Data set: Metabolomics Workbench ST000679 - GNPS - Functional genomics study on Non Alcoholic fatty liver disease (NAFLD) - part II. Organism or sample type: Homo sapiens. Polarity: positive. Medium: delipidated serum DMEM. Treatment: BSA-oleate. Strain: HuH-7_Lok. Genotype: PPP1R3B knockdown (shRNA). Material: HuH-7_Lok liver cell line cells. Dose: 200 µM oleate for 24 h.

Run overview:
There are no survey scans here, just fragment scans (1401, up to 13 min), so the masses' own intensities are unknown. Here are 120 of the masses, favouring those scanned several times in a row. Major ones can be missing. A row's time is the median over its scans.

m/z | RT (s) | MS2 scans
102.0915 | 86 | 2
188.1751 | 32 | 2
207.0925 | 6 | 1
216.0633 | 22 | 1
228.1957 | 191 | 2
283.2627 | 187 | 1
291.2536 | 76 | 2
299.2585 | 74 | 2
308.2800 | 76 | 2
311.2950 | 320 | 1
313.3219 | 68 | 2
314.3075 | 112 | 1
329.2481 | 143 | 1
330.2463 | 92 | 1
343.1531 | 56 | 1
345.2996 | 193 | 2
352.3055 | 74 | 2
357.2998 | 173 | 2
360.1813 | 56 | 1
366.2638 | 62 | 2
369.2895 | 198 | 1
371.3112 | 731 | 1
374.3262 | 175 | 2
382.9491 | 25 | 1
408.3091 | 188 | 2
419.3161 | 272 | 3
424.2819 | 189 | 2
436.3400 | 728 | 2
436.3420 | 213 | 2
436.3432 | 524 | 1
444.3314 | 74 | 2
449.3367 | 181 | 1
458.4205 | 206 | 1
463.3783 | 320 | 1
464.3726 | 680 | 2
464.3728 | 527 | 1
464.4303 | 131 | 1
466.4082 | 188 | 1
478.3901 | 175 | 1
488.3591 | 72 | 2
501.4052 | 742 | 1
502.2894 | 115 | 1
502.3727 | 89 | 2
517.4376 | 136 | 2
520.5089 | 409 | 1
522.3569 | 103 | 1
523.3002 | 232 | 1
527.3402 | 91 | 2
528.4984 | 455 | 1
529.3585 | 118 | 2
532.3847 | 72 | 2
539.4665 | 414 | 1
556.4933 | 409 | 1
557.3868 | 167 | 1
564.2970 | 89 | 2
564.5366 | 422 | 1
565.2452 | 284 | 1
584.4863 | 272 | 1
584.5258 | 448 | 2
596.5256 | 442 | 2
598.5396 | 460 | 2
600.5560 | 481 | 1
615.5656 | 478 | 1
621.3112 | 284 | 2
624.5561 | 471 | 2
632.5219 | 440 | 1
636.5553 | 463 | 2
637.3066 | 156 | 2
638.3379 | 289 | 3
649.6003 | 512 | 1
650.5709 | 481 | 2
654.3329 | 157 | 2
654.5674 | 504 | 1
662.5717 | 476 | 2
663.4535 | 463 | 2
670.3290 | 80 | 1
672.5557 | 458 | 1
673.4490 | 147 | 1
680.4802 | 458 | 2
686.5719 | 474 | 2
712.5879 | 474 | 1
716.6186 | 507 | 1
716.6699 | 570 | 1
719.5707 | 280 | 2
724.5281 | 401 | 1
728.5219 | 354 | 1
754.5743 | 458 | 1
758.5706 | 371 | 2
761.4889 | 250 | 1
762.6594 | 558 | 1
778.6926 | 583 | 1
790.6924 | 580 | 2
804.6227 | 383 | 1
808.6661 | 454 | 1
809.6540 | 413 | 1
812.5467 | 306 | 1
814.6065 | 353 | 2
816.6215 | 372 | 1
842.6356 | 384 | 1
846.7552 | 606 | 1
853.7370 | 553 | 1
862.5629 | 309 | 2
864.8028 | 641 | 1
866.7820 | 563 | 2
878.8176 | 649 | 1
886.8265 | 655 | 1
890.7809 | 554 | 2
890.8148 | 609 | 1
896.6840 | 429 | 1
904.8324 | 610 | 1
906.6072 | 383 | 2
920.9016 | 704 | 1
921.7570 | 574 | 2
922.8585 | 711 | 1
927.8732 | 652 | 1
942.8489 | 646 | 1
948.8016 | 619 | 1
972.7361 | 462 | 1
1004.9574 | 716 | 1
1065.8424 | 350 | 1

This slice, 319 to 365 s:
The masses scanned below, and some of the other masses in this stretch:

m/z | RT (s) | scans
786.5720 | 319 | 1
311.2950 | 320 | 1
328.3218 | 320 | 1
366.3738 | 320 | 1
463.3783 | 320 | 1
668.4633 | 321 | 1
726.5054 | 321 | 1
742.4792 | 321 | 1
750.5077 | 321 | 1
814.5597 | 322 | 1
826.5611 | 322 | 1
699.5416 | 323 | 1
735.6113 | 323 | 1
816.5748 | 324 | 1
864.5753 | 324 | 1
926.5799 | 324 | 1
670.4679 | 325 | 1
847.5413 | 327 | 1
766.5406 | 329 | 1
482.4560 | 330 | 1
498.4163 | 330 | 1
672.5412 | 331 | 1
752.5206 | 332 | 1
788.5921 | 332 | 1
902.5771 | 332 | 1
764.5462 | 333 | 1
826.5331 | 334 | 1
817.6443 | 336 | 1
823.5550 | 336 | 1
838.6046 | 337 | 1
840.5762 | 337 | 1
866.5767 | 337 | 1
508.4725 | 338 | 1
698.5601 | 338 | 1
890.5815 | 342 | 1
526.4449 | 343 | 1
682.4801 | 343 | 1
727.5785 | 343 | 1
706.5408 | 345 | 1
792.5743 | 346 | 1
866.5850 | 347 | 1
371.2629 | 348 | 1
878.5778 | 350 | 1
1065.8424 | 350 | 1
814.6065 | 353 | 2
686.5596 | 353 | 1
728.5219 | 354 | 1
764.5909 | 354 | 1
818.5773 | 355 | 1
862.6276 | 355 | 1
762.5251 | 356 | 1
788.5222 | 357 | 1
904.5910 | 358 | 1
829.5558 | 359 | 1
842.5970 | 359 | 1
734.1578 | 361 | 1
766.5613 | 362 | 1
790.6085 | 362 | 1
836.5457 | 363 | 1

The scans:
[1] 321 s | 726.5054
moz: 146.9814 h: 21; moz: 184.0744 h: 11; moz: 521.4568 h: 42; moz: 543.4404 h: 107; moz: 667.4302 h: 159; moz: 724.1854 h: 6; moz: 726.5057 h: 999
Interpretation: [M+Na]+ of PC 30:1, C38H74NO8P.
Annotated peaks:
146.9814: C2H5NaO4P+
667.4302: C35H65NaO8P+ (loss of C3H9N)
726.5057: C38H74NNaO8P+ (precursor)

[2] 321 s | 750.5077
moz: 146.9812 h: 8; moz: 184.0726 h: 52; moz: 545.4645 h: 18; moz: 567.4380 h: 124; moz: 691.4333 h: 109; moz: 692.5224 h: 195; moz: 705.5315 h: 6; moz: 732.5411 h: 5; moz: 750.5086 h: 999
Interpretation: Ion formula C40H74NNaO8P+; adduct and structure open. Class: Glycerophospholipids.
Annotated peaks:
146.9812: C2H5NaO4P+
691.4333: C37H65NaO8P+ (loss of C3H9N)
750.5086: C40H74NNaO8P+ (precursor)

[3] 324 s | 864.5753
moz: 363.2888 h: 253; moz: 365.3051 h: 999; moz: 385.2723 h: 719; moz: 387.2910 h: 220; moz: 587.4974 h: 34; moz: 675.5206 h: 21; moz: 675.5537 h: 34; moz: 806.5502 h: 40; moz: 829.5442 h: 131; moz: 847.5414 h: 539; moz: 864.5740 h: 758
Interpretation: Tentative composition C48H83NO10P+.
Annotated peaks:
363.2888: C23H39O3+
365.3051: C23H41O3+
387.2910: C25H39O3+
864.5740: C48H83NO10P+ (precursor)

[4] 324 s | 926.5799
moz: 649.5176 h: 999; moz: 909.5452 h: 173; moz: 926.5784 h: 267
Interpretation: Level 3: PI 40:7 | C49H81O13P | [M+NH4]+.
Annotated peaks:
909.5452: C49H82O13P+ (loss of NH3)
926.5784: C49H85NO13P+ (precursor)

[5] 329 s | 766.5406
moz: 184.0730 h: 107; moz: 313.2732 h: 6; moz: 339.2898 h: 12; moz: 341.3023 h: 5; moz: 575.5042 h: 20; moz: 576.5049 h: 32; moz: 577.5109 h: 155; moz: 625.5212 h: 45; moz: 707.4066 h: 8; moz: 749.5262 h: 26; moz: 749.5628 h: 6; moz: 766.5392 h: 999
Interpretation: Tentative composition C43H77NO8P+. A better scan would help confirm this.
Annotated peaks:
184.0730: C5H15NO4P+
339.2898: C21H39O3+
575.5042: C37H67O4+
625.5212: C41H69O4+
766.5392: C43H77NO8P+ (precursor)

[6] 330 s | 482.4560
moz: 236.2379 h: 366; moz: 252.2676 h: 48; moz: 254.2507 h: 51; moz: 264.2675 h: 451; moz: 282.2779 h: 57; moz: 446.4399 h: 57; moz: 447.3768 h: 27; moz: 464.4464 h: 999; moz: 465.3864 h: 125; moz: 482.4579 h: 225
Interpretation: ceramide; Cer 30:1;O2; C30H59NO3; [M+H]+.
Annotated peaks:
236.2379: C16H30N+
252.2676: C17H34N+
264.2675: C18H34N+
282.2779: C18H36NO+
464.4464: C30H58NO2+ (loss of H2O)
482.4579: C30H60NO3+ (precursor)

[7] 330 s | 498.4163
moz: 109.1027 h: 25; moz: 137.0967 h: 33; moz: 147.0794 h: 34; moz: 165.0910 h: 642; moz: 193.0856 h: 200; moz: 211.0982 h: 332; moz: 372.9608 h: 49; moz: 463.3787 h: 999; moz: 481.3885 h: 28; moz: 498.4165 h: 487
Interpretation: Ion formula C29H56NO5+; adduct and structure open.
Annotated peaks:
165.0910: C10H13O2+
193.0856: C11H13O3+
463.3787: C29H51O4+ (loss of H2O + NH3)
498.4165: C29H56NO5+ (precursor)

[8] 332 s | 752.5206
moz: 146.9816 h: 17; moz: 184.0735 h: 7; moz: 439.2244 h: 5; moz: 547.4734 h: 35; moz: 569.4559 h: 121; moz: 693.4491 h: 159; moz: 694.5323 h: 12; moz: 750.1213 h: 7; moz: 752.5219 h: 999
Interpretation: Likely formula C40H76NO8P ([M+Na]+, ion C40H76NNaO8P+). Class: Glycerophospholipids.
Annotated peaks:
146.9816: C2H5NaO4P+
693.4491: C37H67NaO8P+ (loss of C3H9N)
752.5219: C40H76NNaO8P+ (precursor)

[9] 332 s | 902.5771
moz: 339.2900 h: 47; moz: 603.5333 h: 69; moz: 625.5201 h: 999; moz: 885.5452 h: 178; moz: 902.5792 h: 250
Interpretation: Fragments are those of a phosphatidylinositol. Mass fits PI 38:5, C47H81O13P, as [M+NH4]+. Only the total of carbons and double bonds is known.
Annotated peaks:
339.2900: C21H39O3+
603.5333: C39H71O4+
885.5452: C47H82O13P+ (loss of NH3)
902.5792: C47H85NO13P+ (precursor)

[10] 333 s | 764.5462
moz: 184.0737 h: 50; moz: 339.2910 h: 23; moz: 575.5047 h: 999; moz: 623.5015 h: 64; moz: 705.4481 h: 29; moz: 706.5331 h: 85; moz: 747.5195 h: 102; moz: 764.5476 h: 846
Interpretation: Fragments are those of a phosphatidylglycerol (or its isomer BMP). Mass fits PG 34:2, C40H75O10P, as [M+NH4]+.
Annotated peaks:
575.5047: C37H67O4+
623.5015: C34H72O7P+
747.5195: C40H76O10P+ (loss of NH3)
764.5476: C40H79NO10P+ (precursor)

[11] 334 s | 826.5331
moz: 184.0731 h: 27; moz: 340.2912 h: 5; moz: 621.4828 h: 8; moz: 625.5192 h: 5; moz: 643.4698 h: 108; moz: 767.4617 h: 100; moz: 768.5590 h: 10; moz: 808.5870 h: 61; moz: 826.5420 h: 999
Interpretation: Likely formula C46H78NO8P ([M+Na]+, ion C46H78NNaO8P+). Class: Glycerophospholipids.
Annotated peaks:
767.4617: C43H69NaO8P+ (loss of C3H9N)
826.5420: C46H78NNaO8P+ (precursor)

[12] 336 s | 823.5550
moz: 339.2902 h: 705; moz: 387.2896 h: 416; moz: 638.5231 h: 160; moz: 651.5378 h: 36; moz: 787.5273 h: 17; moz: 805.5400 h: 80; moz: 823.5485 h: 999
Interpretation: Likely formula C46H79O10P ([M+H]+, ion C46H80O10P+). Class: Glycerophospholipids.
Annotated peaks:
339.2902: C21H39O3+
387.2896: C25H39O3+
805.5400: C46H78O9P+ (loss of H2O)
823.5485: C46H80O10P+ (precursor)

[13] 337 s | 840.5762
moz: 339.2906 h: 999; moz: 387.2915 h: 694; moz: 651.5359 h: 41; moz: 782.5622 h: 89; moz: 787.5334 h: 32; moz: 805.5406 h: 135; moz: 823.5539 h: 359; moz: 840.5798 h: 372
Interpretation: Comes out with scan 12, and the two masses fit one molecule, C46H79O10P, as [M+H]+ there and [M+NH4]+ here. That would make the ion C46H83NO10P+.
Annotated peaks:
339.2906: C21H39O3+
387.2915: C25H39O3+
805.5406: C46H78O9P+ (loss of H2O + NH3)
823.5539: C46H80O10P+ (loss of NH3)
840.5798: C46H83NO10P+ (precursor)

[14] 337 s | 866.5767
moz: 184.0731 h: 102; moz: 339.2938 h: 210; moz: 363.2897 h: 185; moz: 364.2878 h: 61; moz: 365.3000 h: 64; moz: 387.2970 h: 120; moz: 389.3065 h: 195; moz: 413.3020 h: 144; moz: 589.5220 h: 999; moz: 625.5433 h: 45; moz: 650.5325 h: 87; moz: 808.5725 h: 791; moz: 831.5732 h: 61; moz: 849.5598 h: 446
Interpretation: Tentative composition C44H85NO13P+.
Annotated peaks:
184.0731: C5H15NO4P+
339.2938: C24H37N+•
363.2897: C23H39O3+
389.3065: C25H41O3+
413.3020: C20H46O6P+
808.5725: C42H83NO11P+ (loss of C2H2O2)

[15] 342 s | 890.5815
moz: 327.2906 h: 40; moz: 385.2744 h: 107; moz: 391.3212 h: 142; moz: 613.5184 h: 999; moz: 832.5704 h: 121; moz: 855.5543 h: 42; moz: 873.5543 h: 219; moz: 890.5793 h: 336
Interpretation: Tentative composition C46H85NO13P+. A better scan would help confirm this.
Annotated peaks:
385.2744: C25H37O3+
391.3212: C25H43O3+
613.5184: C40H69O4+
832.5704: C44H83NO11P+ (loss of C2H2O2)
873.5543: C46H82O13P+ (loss of NH3)
890.5793: C46H85NO13P+ (precursor)

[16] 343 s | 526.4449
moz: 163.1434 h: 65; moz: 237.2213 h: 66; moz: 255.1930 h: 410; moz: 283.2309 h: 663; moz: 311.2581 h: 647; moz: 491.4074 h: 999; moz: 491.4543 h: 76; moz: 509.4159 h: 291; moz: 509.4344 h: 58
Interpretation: Ion formula C31H60NO5+; adduct and structure open. Class: Glycerolipids.
Annotated peaks:
237.2213: C16H29O+
283.2309: C20H29N+•
311.2581: C19H35O3+
491.4074: C31H55O4+ (loss of H2O + NH3)

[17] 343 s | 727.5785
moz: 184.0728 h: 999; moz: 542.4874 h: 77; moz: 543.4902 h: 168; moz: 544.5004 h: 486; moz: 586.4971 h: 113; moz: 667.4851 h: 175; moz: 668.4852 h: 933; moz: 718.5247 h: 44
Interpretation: Fragments are those of a sphingomyelin. Mass fits SM 36:3;O2, C41H79N2O6P, as [M+H]+.
Annotated peaks:
184.0728: C5H15NO4P+
586.4971: C34H69NO4P+

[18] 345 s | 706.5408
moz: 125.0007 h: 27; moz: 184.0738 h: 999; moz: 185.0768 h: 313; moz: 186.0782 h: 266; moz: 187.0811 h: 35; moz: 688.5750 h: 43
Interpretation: PC 30:0, C38H76NO8P, [M+H]+; phosphatidylcholine by its class-specific fragments.
Annotated peaks:
184.0738: C5H15NO4P+

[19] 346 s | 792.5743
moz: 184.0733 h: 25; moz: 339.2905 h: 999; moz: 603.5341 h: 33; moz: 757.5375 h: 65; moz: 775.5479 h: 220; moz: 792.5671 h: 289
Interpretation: Likely formula C42H79O10P ([M+NH4]+, ion C42H83NO10P+). Class: Glycerophospholipids.
Annotated peaks:
339.2905: C21H39O3+
757.5375: C42H78O9P+ (loss of H2O + NH3)
775.5479: C42H80O10P+ (loss of NH3)
792.5671: C42H83NO10P+ (precursor)

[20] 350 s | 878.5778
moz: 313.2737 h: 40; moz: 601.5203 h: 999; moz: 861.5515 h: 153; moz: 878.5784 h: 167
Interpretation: Likely formula C45H81O13P ([M+NH4]+, ion C45H85NO13P+). Class: Glycerophospholipids.
Annotated peaks:
601.5203: C39H69O4+
861.5515: C45H82O13P+ (loss of NH3)
878.5784: C45H85NO13P+ (precursor)

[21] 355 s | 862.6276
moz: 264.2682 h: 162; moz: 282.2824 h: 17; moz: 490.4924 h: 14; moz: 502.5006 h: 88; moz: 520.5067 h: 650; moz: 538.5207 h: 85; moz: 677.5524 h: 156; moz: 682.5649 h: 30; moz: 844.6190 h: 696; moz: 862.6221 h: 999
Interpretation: Tentative: Hex2Cer 18:1;O2/16:0 (C46H87NO13, [M+H]+). Class: dihexosylceramide.
Annotated peaks:
264.2682: C18H34N+
502.5006: C34H64NO+
520.5067: C34H66NO2+
538.5207: C34H68NO3+
682.5649: C40H76NO7+
844.6190: C46H86NO12+ (loss of H2O)
862.6221: C46H88NO13+ (precursor)

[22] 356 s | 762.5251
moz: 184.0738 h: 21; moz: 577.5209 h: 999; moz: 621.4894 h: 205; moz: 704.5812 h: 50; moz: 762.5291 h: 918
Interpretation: PS 34:1, C40H76NO10P, [M+H]+; phosphatidylserine by its class-specific fragments.
Annotated peaks:
577.5209: C37H69O4+
762.5291: C40H77NO10P+ (precursor)

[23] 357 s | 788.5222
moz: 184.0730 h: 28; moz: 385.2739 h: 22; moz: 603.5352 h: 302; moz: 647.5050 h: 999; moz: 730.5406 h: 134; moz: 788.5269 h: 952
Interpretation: Lipid: PE 40:8 (C45H74NO8P, [M+H]+).
Annotated peaks:
603.5352: C39H71O4+
647.5050: C43H67O4+
788.5269: C45H75NO8P+ (precursor)

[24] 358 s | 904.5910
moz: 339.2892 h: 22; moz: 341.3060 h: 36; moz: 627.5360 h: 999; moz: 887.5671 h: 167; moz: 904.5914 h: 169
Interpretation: Likely formula C47H83O13P ([M+NH4]+, ion C47H87NO13P+). Class: Glycerophospholipids.
Annotated peaks:
627.5360: C41H71O4+
887.5671: C47H84O13P+ (loss of NH3)
904.5914: C47H87NO13P+ (precursor)

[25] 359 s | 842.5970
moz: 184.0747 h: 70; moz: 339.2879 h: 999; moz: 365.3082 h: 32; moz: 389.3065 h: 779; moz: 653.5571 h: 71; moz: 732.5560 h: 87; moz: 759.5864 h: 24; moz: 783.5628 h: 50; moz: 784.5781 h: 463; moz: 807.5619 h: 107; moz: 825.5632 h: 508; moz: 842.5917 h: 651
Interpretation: Tentative composition C46H85NO10P+.
Annotated peaks:
339.2879: C21H39O3+
389.3065: C25H41O3+
732.5560: C40H79NO8P+
825.5632: C46H82O10P+ (loss of NH3)
842.5917: C46H85NO10P+ (precursor)

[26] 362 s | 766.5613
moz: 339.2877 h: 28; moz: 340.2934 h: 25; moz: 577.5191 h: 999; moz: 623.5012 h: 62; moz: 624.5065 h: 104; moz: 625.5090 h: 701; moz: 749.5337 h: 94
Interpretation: Fragments are those of a phosphatidylglycerol (or its isomer BMP). Mass fits PG 34:1, C40H77O10P, as [M+NH4]+.
Annotated peaks:
577.5191: C37H69O4+
623.5012: C34H72O7P+
749.5337: C40H78O10P+ (loss of NH3)

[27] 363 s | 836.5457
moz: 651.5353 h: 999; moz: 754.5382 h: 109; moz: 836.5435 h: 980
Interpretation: Fragments are those of a phosphatidylserine. Mass fits PS 40:6, C46H78NO10P, as [M+H]+.
Annotated peaks:
754.5382: C42H77NO8P+ (loss of C4H2O2)
836.5435: C46H79NO10P+ (precursor)

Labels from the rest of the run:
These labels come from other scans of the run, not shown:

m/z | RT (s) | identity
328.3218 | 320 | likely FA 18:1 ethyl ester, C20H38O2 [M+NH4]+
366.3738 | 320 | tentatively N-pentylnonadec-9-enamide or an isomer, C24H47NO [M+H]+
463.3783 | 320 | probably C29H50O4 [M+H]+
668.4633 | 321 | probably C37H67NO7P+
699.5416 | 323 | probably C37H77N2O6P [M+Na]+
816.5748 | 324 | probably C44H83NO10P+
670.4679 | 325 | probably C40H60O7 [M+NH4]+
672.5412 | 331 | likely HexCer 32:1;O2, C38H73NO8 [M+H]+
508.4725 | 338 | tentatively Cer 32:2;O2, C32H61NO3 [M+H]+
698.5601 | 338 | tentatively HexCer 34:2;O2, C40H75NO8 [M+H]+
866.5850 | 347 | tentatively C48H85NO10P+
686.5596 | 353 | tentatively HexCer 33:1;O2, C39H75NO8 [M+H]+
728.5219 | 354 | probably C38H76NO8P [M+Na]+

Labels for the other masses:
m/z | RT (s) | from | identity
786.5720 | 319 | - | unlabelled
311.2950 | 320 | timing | probably [M+H]+ of the molecule that gives 328.3218 (likely FA 18:1 ethyl ester)
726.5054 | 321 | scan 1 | PC 30:1, C38H74NO8P [M+Na]+
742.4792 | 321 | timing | probably [M+K]+ of the molecule that gives 726.5054 (PC 30:1)
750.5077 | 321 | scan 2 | C40H74NNaO8P+
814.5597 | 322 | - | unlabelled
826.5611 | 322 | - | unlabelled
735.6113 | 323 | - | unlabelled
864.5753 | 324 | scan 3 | tentatively C48H83NO10P+
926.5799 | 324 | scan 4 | PI 40:7, C49H81O13P [M+NH4]+
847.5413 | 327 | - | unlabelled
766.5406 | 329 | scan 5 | tentatively C43H77NO8P+
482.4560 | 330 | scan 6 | Cer 30:1;O2, C30H59NO3 [M+H]+
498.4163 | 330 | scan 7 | C29H56NO5+
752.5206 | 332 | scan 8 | probably C40H76NO8P [M+Na]+
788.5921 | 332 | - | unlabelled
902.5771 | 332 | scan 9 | PI 38:5, C47H81O13P [M+NH4]+
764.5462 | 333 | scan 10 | PG 34:2 or its isomer BMP, C40H75O10P [M+NH4]+
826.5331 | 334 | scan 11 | probably C46H78NO8P [M+Na]+
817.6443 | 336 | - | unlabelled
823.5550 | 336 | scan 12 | probably C46H79O10P [M+H]+
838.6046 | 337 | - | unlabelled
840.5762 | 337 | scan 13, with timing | probably [M+NH4]+ of the molecule that gives 823.5550 (C46H79O10P)
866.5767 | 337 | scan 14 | tentatively C44H85NO13P+
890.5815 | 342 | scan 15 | tentatively C46H85NO13P+
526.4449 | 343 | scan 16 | C31H60NO5+
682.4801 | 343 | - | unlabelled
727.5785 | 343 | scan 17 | SM 36:3;O2, C41H79N2O6P [M+H]+
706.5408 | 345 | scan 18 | PC 30:0, C38H76NO8P [M+H]+
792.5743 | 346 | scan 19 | probably C42H79O10P [M+NH4]+
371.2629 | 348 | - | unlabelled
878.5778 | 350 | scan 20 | probably C45H81O13P [M+NH4]+
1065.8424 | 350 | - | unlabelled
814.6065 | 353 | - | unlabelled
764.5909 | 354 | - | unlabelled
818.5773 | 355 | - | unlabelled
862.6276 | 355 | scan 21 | tentatively Hex2Cer 18:1;O2/16:0 or an isomer, C46H87NO13 [M+H]+
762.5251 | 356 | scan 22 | PS 34:1, C40H76NO10P [M+H]+
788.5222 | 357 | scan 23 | PE 40:8, C45H74NO8P [M+H]+
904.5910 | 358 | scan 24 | probably C47H83O13P [M+NH4]+
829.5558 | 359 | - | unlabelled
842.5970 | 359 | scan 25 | tentatively C46H85NO10P+
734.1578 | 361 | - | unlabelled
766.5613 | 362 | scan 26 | PG 34:1 or its isomer BMP, C40H77O10P [M+NH4]+
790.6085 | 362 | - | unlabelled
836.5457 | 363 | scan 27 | PS 40:6, C46H78NO10P [M+H]+

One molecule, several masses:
- At 320 s, 2 masses probably come from one molecule, likely FA 18:1 ethyl ester (C20H38O2): 328.3218 [M+NH4]+ and 311.2950 [M+H]+.
- At 321 s, 2 masses probably come from one molecule, PC 30:1 (C38H74NO8P): 726.5054 [M+Na]+ and 742.4792 [M+K]+.
- At 336 s, 2 masses probably come from one molecule, C46H79O10P: 823.5550 [M+H]+ and 840.5762 [M+NH4]+.